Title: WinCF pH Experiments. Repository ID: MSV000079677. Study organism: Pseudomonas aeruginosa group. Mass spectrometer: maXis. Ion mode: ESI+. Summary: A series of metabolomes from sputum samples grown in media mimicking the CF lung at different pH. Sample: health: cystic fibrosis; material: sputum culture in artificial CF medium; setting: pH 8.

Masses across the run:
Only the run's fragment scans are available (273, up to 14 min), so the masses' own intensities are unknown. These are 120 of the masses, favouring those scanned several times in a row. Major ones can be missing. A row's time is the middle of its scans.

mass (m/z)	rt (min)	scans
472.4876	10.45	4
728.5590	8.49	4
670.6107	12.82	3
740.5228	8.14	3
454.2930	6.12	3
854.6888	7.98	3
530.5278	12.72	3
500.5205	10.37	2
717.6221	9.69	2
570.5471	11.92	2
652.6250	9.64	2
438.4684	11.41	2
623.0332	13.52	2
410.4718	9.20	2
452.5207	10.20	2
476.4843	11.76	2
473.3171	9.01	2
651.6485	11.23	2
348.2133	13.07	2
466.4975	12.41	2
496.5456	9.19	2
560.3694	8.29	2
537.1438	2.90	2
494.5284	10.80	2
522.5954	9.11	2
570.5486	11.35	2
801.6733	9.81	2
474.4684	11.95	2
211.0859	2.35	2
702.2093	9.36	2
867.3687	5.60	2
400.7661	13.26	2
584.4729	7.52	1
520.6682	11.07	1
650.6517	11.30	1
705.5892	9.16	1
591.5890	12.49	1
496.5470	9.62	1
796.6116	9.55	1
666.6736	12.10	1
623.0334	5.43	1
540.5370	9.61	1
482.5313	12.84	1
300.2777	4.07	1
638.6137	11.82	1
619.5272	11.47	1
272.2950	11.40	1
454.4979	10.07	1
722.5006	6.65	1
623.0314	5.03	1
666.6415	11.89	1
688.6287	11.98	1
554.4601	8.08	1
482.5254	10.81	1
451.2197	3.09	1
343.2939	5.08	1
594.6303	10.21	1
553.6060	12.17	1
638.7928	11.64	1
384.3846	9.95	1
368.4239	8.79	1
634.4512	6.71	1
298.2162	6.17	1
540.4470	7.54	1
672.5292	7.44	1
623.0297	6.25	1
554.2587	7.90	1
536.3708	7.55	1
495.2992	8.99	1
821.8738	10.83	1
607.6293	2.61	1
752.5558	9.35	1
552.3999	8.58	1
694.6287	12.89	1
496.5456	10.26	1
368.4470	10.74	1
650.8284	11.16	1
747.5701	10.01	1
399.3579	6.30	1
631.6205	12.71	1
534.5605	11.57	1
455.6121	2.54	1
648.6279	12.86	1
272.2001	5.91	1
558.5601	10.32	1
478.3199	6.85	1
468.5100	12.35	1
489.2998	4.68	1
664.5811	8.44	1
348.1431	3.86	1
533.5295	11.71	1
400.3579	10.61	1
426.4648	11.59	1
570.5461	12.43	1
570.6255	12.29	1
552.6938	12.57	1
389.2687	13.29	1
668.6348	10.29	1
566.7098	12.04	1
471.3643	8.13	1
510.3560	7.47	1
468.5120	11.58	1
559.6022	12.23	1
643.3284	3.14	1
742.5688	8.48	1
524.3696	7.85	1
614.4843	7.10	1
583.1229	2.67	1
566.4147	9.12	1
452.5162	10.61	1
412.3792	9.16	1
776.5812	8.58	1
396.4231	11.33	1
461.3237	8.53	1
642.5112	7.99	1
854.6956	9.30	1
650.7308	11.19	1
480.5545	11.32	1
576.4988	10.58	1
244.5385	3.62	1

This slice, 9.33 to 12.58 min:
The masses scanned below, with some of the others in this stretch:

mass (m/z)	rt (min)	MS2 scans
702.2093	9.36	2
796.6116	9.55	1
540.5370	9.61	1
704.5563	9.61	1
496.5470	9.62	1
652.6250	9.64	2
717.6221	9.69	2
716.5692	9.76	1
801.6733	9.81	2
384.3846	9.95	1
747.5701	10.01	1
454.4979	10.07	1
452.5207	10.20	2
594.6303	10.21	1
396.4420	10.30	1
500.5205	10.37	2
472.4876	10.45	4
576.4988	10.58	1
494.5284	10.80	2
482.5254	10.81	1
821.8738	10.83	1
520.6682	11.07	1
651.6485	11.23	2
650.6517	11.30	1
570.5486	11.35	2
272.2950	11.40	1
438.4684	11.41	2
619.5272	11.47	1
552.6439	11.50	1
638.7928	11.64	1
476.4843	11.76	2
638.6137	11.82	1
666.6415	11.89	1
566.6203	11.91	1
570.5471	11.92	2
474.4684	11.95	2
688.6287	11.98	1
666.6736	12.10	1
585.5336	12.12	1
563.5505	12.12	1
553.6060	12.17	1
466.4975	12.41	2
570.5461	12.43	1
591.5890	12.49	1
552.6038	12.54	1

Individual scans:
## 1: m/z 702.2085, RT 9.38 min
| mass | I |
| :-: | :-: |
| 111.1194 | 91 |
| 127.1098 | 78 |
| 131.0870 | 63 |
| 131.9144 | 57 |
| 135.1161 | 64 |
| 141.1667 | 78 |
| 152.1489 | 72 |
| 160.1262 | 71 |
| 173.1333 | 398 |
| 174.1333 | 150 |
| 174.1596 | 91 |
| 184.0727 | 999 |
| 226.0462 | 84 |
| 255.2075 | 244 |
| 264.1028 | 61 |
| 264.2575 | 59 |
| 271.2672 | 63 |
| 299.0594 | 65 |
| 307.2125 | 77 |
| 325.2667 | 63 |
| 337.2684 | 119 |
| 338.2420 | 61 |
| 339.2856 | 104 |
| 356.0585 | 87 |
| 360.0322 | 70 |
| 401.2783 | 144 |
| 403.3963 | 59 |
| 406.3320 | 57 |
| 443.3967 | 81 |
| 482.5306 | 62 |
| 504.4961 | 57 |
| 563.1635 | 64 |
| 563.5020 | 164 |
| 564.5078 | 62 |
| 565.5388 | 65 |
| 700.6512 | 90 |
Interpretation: Reads as siloxane background ion. A better scan would help confirm this.

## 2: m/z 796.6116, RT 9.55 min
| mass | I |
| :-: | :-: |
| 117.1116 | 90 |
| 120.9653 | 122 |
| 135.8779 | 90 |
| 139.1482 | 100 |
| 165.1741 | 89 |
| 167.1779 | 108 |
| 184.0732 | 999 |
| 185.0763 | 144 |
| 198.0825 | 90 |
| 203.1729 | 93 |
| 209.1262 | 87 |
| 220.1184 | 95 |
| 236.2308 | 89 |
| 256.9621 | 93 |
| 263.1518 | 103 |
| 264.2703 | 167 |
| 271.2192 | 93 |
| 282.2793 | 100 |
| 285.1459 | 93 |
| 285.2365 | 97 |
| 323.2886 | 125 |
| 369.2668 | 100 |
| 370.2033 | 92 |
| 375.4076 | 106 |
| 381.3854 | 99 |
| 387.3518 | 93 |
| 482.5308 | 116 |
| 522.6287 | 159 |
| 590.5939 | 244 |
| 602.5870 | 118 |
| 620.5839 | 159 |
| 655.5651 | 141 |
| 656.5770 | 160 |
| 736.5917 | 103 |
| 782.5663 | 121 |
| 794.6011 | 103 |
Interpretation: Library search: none. Formula: undetermined. Neutral losses: C2H4O2 to 736.5917. Fragments with one fitting formula: 139.1482 C10H19+.

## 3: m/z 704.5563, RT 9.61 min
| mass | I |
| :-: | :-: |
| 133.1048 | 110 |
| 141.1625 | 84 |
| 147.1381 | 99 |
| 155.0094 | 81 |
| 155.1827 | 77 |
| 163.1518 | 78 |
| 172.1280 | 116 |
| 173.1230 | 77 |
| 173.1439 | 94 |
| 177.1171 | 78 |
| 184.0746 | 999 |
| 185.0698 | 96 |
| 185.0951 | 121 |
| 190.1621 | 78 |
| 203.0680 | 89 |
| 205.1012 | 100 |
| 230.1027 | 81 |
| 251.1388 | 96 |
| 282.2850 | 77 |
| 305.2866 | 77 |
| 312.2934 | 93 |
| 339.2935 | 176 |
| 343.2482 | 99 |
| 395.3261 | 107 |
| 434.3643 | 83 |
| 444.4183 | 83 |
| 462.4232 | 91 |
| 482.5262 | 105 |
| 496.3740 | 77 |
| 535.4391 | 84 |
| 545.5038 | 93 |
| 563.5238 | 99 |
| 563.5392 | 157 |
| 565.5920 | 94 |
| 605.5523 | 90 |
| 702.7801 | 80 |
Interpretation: Best ion formula, uncertain: C39H79NO7P+.
Peak formulas, by exact mass:
  605.5523: C39H73O4+
  565.5920: C38H77O2+
  563.5392: C37H71O3+
  545.5038: C33H70O3P+
  496.3740: C25H55NO6P+
  482.5262: C32H68NO+
  395.3261: C21H48O4P+
  339.2935: C24H37N+•
  251.1388: C11H24O4P+
  205.1012: C16H13+
  203.0680: C5H16O6P+
  185.0951: C13H13O+
  155.0094: C3H8O5P+
  147.1381: C8H19O2+

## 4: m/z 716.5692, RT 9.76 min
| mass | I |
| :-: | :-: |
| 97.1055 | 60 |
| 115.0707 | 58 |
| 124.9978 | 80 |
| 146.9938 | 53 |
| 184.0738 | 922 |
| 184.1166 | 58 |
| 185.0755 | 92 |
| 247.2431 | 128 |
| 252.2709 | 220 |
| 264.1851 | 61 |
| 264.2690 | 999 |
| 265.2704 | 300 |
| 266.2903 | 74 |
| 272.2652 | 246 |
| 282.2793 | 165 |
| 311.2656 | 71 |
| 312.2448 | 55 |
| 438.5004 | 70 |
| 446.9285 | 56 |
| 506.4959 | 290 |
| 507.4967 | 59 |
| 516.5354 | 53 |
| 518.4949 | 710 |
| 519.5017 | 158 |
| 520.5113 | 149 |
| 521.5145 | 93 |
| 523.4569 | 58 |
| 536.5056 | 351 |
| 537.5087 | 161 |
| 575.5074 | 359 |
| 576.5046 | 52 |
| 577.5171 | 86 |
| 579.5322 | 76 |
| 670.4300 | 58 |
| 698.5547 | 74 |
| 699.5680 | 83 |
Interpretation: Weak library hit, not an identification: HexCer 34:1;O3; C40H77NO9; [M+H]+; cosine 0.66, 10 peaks. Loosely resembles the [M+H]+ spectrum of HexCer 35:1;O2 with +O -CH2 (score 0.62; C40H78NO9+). Tentative formulas, best first: C40H78NO9+, score 0.79. The first would be C40H77NO9 as [M+H]+. If C40H78NO9+: fragment formulas: 698.5547 C40H76NO8+, 579.5322 C37H71O4+, 577.5171 C37H69O4+, 536.5056 C34H66NO3+, 520.5113 C34H66NO2+, 518.4949 C34H64NO2+, 506.4959 C33H64NO2+, 438.5004 C30H64N+, 282.2793 C18H36NO+, 264.2690 C18H34N+, 247.2431 C18H31+. Neutral losses: C6H12O6 to 536.5056.

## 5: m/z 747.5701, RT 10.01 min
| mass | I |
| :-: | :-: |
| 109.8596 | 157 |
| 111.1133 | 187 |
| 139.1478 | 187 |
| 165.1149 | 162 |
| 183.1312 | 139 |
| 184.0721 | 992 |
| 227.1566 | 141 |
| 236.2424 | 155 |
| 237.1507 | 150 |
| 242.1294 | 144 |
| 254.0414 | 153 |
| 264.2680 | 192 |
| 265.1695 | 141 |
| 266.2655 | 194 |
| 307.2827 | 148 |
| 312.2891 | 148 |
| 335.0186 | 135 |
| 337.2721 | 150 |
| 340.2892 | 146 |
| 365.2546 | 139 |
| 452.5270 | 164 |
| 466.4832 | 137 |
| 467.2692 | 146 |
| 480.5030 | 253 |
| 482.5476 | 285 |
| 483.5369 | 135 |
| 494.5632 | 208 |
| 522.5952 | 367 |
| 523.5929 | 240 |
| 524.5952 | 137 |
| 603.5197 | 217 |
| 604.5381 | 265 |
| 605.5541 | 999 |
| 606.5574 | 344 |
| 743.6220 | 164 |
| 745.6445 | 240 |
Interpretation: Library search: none. Formula: undetermined. Fragments with one fitting formula: 139.1478 C10H19+.

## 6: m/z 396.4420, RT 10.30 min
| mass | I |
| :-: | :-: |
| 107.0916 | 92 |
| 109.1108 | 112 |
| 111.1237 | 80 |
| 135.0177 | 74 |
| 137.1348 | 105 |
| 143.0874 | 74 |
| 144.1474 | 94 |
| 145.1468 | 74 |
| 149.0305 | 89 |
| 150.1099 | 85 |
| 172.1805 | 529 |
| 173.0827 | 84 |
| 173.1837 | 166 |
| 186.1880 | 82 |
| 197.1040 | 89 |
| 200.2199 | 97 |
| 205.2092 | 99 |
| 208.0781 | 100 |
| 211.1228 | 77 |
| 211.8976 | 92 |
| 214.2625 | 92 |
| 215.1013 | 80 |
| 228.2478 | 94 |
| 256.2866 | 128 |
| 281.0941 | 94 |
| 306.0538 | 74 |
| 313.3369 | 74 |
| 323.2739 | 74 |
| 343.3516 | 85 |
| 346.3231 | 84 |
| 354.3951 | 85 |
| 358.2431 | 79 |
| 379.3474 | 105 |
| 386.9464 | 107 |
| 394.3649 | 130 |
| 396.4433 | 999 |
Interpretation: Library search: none. Formula: undetermined. Neutral losses: C3H6 to 354.3951. Fragments with one fitting formula: 172.1805 C9H22N3+.

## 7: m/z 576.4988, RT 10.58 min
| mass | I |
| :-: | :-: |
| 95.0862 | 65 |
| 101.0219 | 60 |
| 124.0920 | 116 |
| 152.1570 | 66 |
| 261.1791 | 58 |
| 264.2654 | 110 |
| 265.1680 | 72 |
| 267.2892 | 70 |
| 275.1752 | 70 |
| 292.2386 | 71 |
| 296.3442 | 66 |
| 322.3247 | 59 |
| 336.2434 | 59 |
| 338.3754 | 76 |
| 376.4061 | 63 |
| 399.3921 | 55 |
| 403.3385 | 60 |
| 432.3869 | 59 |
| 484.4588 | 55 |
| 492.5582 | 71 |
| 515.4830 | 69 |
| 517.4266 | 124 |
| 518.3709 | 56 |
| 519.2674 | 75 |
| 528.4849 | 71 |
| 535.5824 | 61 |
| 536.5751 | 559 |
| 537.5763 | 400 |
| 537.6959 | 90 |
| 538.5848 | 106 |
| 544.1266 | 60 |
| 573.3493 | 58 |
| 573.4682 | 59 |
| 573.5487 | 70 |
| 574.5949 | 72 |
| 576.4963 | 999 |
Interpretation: Best ion formula, uncertain: C34H67NNaO4+. Another ion of the same compound would help confirm this.

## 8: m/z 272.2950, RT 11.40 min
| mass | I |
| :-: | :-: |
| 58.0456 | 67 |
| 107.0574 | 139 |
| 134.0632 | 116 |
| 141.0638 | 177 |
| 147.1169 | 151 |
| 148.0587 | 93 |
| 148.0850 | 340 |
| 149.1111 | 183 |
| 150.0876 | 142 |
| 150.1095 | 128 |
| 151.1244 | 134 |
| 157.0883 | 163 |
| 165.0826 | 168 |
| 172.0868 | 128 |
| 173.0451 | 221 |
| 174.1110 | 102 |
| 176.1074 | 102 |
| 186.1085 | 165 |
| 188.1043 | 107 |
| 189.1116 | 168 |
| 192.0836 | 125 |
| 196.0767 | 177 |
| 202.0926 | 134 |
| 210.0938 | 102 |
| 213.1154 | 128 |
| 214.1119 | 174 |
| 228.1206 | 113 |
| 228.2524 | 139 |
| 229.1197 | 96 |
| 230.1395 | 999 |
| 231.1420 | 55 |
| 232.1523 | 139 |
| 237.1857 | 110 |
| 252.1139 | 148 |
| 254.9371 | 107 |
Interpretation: Best ion formula, uncertain: C17H38NO+. Much of the strong signal is not assigned to this ion.

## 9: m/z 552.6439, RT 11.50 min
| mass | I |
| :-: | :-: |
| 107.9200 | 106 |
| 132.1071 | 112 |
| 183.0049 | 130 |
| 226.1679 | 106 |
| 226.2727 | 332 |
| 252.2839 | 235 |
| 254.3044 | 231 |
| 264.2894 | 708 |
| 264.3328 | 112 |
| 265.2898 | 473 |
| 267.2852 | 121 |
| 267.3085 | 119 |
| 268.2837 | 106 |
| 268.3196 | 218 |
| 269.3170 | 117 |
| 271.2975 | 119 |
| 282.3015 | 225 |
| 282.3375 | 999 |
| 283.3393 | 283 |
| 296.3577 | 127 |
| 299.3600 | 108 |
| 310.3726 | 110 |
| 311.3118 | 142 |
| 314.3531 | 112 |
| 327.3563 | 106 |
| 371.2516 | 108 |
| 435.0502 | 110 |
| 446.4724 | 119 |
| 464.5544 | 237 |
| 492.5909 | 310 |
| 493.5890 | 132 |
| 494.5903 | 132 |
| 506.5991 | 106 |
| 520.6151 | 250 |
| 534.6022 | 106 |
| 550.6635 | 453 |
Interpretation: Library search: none. Formula: undetermined. Neutral losses: CH4O to 520.6151, C2H6O to 506.5991.

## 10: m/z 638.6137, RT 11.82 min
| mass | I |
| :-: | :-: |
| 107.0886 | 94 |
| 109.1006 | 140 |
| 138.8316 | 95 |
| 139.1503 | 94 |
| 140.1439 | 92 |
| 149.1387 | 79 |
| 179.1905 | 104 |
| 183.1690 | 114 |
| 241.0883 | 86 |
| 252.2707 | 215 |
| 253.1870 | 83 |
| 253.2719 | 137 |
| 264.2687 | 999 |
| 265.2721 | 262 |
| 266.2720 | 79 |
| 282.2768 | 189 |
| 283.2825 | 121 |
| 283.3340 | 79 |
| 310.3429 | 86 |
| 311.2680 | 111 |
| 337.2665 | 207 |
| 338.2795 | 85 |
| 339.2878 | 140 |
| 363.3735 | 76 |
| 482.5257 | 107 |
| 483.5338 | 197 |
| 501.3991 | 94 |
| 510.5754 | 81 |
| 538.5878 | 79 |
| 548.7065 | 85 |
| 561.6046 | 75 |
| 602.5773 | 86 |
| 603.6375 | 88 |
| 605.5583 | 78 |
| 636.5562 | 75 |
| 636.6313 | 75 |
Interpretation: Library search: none. Formula: undetermined. Fragments with one fitting formula: 149.1387 C5H17N4O+, 140.1439 C9H18N+, 109.1006 C8H13+.

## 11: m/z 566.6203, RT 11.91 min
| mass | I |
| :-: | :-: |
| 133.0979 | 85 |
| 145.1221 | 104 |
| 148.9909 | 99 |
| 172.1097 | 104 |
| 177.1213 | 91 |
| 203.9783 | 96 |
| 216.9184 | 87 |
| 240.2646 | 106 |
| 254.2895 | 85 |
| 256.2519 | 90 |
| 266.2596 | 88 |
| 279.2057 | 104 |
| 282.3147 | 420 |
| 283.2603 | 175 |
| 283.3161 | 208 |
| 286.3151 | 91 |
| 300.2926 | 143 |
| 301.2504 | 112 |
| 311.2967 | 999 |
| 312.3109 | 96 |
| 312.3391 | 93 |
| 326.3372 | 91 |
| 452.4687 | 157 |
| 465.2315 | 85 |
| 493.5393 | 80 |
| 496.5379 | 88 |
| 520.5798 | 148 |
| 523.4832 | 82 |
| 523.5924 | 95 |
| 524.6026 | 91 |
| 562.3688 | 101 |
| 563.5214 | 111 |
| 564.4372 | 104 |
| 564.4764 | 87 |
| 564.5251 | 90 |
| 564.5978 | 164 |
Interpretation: Best ion formula, uncertain: C38H80NO+. A better scan would help confirm this. Much of the strong signal is not assigned to this ion.

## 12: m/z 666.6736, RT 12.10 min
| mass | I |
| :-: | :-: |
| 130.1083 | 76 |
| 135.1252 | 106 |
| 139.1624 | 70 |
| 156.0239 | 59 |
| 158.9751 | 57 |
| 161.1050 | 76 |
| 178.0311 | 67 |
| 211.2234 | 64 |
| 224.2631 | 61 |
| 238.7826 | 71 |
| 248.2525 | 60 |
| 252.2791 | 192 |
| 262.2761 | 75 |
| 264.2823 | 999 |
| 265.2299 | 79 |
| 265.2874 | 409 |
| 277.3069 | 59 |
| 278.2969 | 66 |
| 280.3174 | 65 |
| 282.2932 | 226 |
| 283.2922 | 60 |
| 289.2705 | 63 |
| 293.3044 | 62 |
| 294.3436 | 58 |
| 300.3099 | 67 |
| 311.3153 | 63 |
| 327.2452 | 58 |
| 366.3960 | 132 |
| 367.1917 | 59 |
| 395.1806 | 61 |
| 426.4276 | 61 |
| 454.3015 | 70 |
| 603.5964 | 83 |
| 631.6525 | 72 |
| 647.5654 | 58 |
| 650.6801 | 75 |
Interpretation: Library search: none. Tentative formulas, best first: C43H88NO3+, score 0.41.

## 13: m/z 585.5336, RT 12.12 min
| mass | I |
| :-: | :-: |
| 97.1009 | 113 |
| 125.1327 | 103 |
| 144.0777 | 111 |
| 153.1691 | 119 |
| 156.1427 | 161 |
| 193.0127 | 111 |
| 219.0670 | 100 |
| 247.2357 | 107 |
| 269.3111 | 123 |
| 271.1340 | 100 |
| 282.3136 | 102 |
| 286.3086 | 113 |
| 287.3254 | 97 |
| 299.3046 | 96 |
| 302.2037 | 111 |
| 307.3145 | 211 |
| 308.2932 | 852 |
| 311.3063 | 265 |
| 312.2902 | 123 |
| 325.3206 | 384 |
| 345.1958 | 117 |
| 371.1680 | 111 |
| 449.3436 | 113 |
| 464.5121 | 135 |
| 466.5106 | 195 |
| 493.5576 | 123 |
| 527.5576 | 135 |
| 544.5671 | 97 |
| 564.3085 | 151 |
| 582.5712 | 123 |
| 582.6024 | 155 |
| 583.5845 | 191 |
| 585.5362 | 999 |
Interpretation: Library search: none. Tentative formulas, best first: C38H69N2O2+, score 0.12. Fragments with one fitting formula: 125.1327 C9H17+, 97.1009 C7H13+.

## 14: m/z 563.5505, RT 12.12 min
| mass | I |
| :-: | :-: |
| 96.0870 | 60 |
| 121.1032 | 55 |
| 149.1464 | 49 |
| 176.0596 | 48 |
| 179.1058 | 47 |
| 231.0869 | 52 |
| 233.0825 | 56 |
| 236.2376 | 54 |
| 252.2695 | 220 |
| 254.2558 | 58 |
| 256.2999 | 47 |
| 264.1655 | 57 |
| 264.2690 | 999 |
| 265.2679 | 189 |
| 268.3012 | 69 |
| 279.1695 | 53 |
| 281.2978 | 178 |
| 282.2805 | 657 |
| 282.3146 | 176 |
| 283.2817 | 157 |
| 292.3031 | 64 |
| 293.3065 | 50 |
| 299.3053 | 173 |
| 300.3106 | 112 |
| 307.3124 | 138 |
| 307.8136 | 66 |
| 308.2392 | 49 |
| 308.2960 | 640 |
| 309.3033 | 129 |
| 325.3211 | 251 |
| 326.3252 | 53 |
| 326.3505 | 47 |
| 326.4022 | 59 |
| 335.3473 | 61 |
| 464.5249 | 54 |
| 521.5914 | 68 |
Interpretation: Best ion formula, uncertain: C36H71N2O2+.
Peak formulas, by exact mass:
  325.3211: C20H41N2O+
  308.2960: C20H38NO+
  307.3124: C20H39N2+
  299.3053: C18H39N2O+
  282.3146: C19H40N+
  282.2805: C18H36NO+
  268.3012: C18H38N+
  264.2690: C18H34N+
  256.2999: C17H38N+
  252.2695: C17H34N+
  236.2376: C16H30N+
  179.1058: C11H15O2+

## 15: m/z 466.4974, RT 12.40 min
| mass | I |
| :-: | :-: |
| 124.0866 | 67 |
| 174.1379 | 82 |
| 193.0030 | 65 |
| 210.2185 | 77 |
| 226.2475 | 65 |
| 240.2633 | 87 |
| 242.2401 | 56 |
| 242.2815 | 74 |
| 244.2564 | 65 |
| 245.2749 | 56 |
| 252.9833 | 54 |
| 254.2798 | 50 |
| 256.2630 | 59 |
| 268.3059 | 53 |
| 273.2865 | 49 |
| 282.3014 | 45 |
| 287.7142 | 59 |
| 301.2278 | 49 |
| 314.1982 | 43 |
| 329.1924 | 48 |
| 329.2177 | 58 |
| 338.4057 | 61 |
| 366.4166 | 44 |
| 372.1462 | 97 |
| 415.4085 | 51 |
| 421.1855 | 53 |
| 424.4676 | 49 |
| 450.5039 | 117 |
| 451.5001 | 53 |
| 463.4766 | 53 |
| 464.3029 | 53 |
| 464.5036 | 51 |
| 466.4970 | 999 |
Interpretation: Best ion formula, uncertain: C31H64NO+.

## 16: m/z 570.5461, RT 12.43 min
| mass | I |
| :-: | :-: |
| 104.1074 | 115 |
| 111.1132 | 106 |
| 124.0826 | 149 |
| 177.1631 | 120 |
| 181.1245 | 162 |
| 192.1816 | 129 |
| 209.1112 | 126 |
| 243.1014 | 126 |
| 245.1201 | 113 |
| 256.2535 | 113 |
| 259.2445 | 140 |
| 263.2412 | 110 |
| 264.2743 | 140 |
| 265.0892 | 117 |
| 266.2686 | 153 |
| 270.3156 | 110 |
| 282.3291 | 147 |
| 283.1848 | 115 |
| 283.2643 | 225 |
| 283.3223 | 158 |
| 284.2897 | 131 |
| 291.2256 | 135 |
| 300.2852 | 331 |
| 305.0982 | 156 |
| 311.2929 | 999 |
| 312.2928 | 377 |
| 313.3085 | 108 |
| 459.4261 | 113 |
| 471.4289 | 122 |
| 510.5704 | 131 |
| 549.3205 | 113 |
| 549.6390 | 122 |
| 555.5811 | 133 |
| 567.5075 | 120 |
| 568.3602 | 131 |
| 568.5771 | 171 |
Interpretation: Best ion formula, uncertain: C35H72NO4+.

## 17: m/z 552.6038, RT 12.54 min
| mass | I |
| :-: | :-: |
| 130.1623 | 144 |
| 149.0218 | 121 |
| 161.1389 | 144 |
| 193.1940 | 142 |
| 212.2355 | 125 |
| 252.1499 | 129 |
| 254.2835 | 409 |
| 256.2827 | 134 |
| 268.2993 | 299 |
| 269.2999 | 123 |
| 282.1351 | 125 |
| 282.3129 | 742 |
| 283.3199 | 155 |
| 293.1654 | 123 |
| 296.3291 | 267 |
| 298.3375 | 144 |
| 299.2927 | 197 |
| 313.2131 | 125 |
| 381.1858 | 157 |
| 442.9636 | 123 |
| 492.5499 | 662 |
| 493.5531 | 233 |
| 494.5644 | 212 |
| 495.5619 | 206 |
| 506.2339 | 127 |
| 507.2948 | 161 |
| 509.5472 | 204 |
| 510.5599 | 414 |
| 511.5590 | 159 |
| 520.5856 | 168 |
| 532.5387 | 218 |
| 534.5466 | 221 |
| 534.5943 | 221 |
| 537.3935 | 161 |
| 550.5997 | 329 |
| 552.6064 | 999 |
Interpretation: Best ion formula, uncertain: C37H78NO+. A better scan would help confirm this.

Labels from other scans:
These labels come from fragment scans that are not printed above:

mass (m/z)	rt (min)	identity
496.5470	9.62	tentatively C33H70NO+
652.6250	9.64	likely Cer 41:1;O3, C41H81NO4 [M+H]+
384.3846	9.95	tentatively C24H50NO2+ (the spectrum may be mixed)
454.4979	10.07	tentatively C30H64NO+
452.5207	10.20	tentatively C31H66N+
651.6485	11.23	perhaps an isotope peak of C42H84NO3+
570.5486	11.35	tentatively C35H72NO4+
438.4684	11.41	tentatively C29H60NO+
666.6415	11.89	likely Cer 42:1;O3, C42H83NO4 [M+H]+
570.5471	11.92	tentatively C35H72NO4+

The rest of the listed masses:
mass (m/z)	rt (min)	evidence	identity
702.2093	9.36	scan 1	probably a siloxane background ion
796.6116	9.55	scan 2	unassigned
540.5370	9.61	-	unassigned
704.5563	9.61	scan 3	tentatively C39H79NO7P+
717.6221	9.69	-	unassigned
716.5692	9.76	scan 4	unassigned
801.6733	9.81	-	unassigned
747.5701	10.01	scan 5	unassigned
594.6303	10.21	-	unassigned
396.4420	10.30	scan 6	unassigned
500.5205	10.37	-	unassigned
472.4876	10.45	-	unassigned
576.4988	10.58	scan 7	tentatively C34H67NNaO4+
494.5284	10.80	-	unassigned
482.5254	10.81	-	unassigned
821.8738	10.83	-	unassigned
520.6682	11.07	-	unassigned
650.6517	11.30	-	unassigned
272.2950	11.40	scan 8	tentatively C17H38NO+ (the spectrum may be mixed)
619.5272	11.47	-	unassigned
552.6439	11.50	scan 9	unassigned
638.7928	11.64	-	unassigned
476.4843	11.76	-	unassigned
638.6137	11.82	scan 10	unassigned
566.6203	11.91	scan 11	tentatively C38H80NO+ (the spectrum may be mixed)
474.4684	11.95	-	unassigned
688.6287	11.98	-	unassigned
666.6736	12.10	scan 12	unassigned
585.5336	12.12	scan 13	unassigned
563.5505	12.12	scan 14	tentatively C36H71N2O2+
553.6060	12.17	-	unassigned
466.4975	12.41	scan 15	tentatively C31H64NO+
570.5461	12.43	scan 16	tentatively C35H72NO4+
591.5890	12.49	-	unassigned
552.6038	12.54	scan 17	tentatively C37H78NO+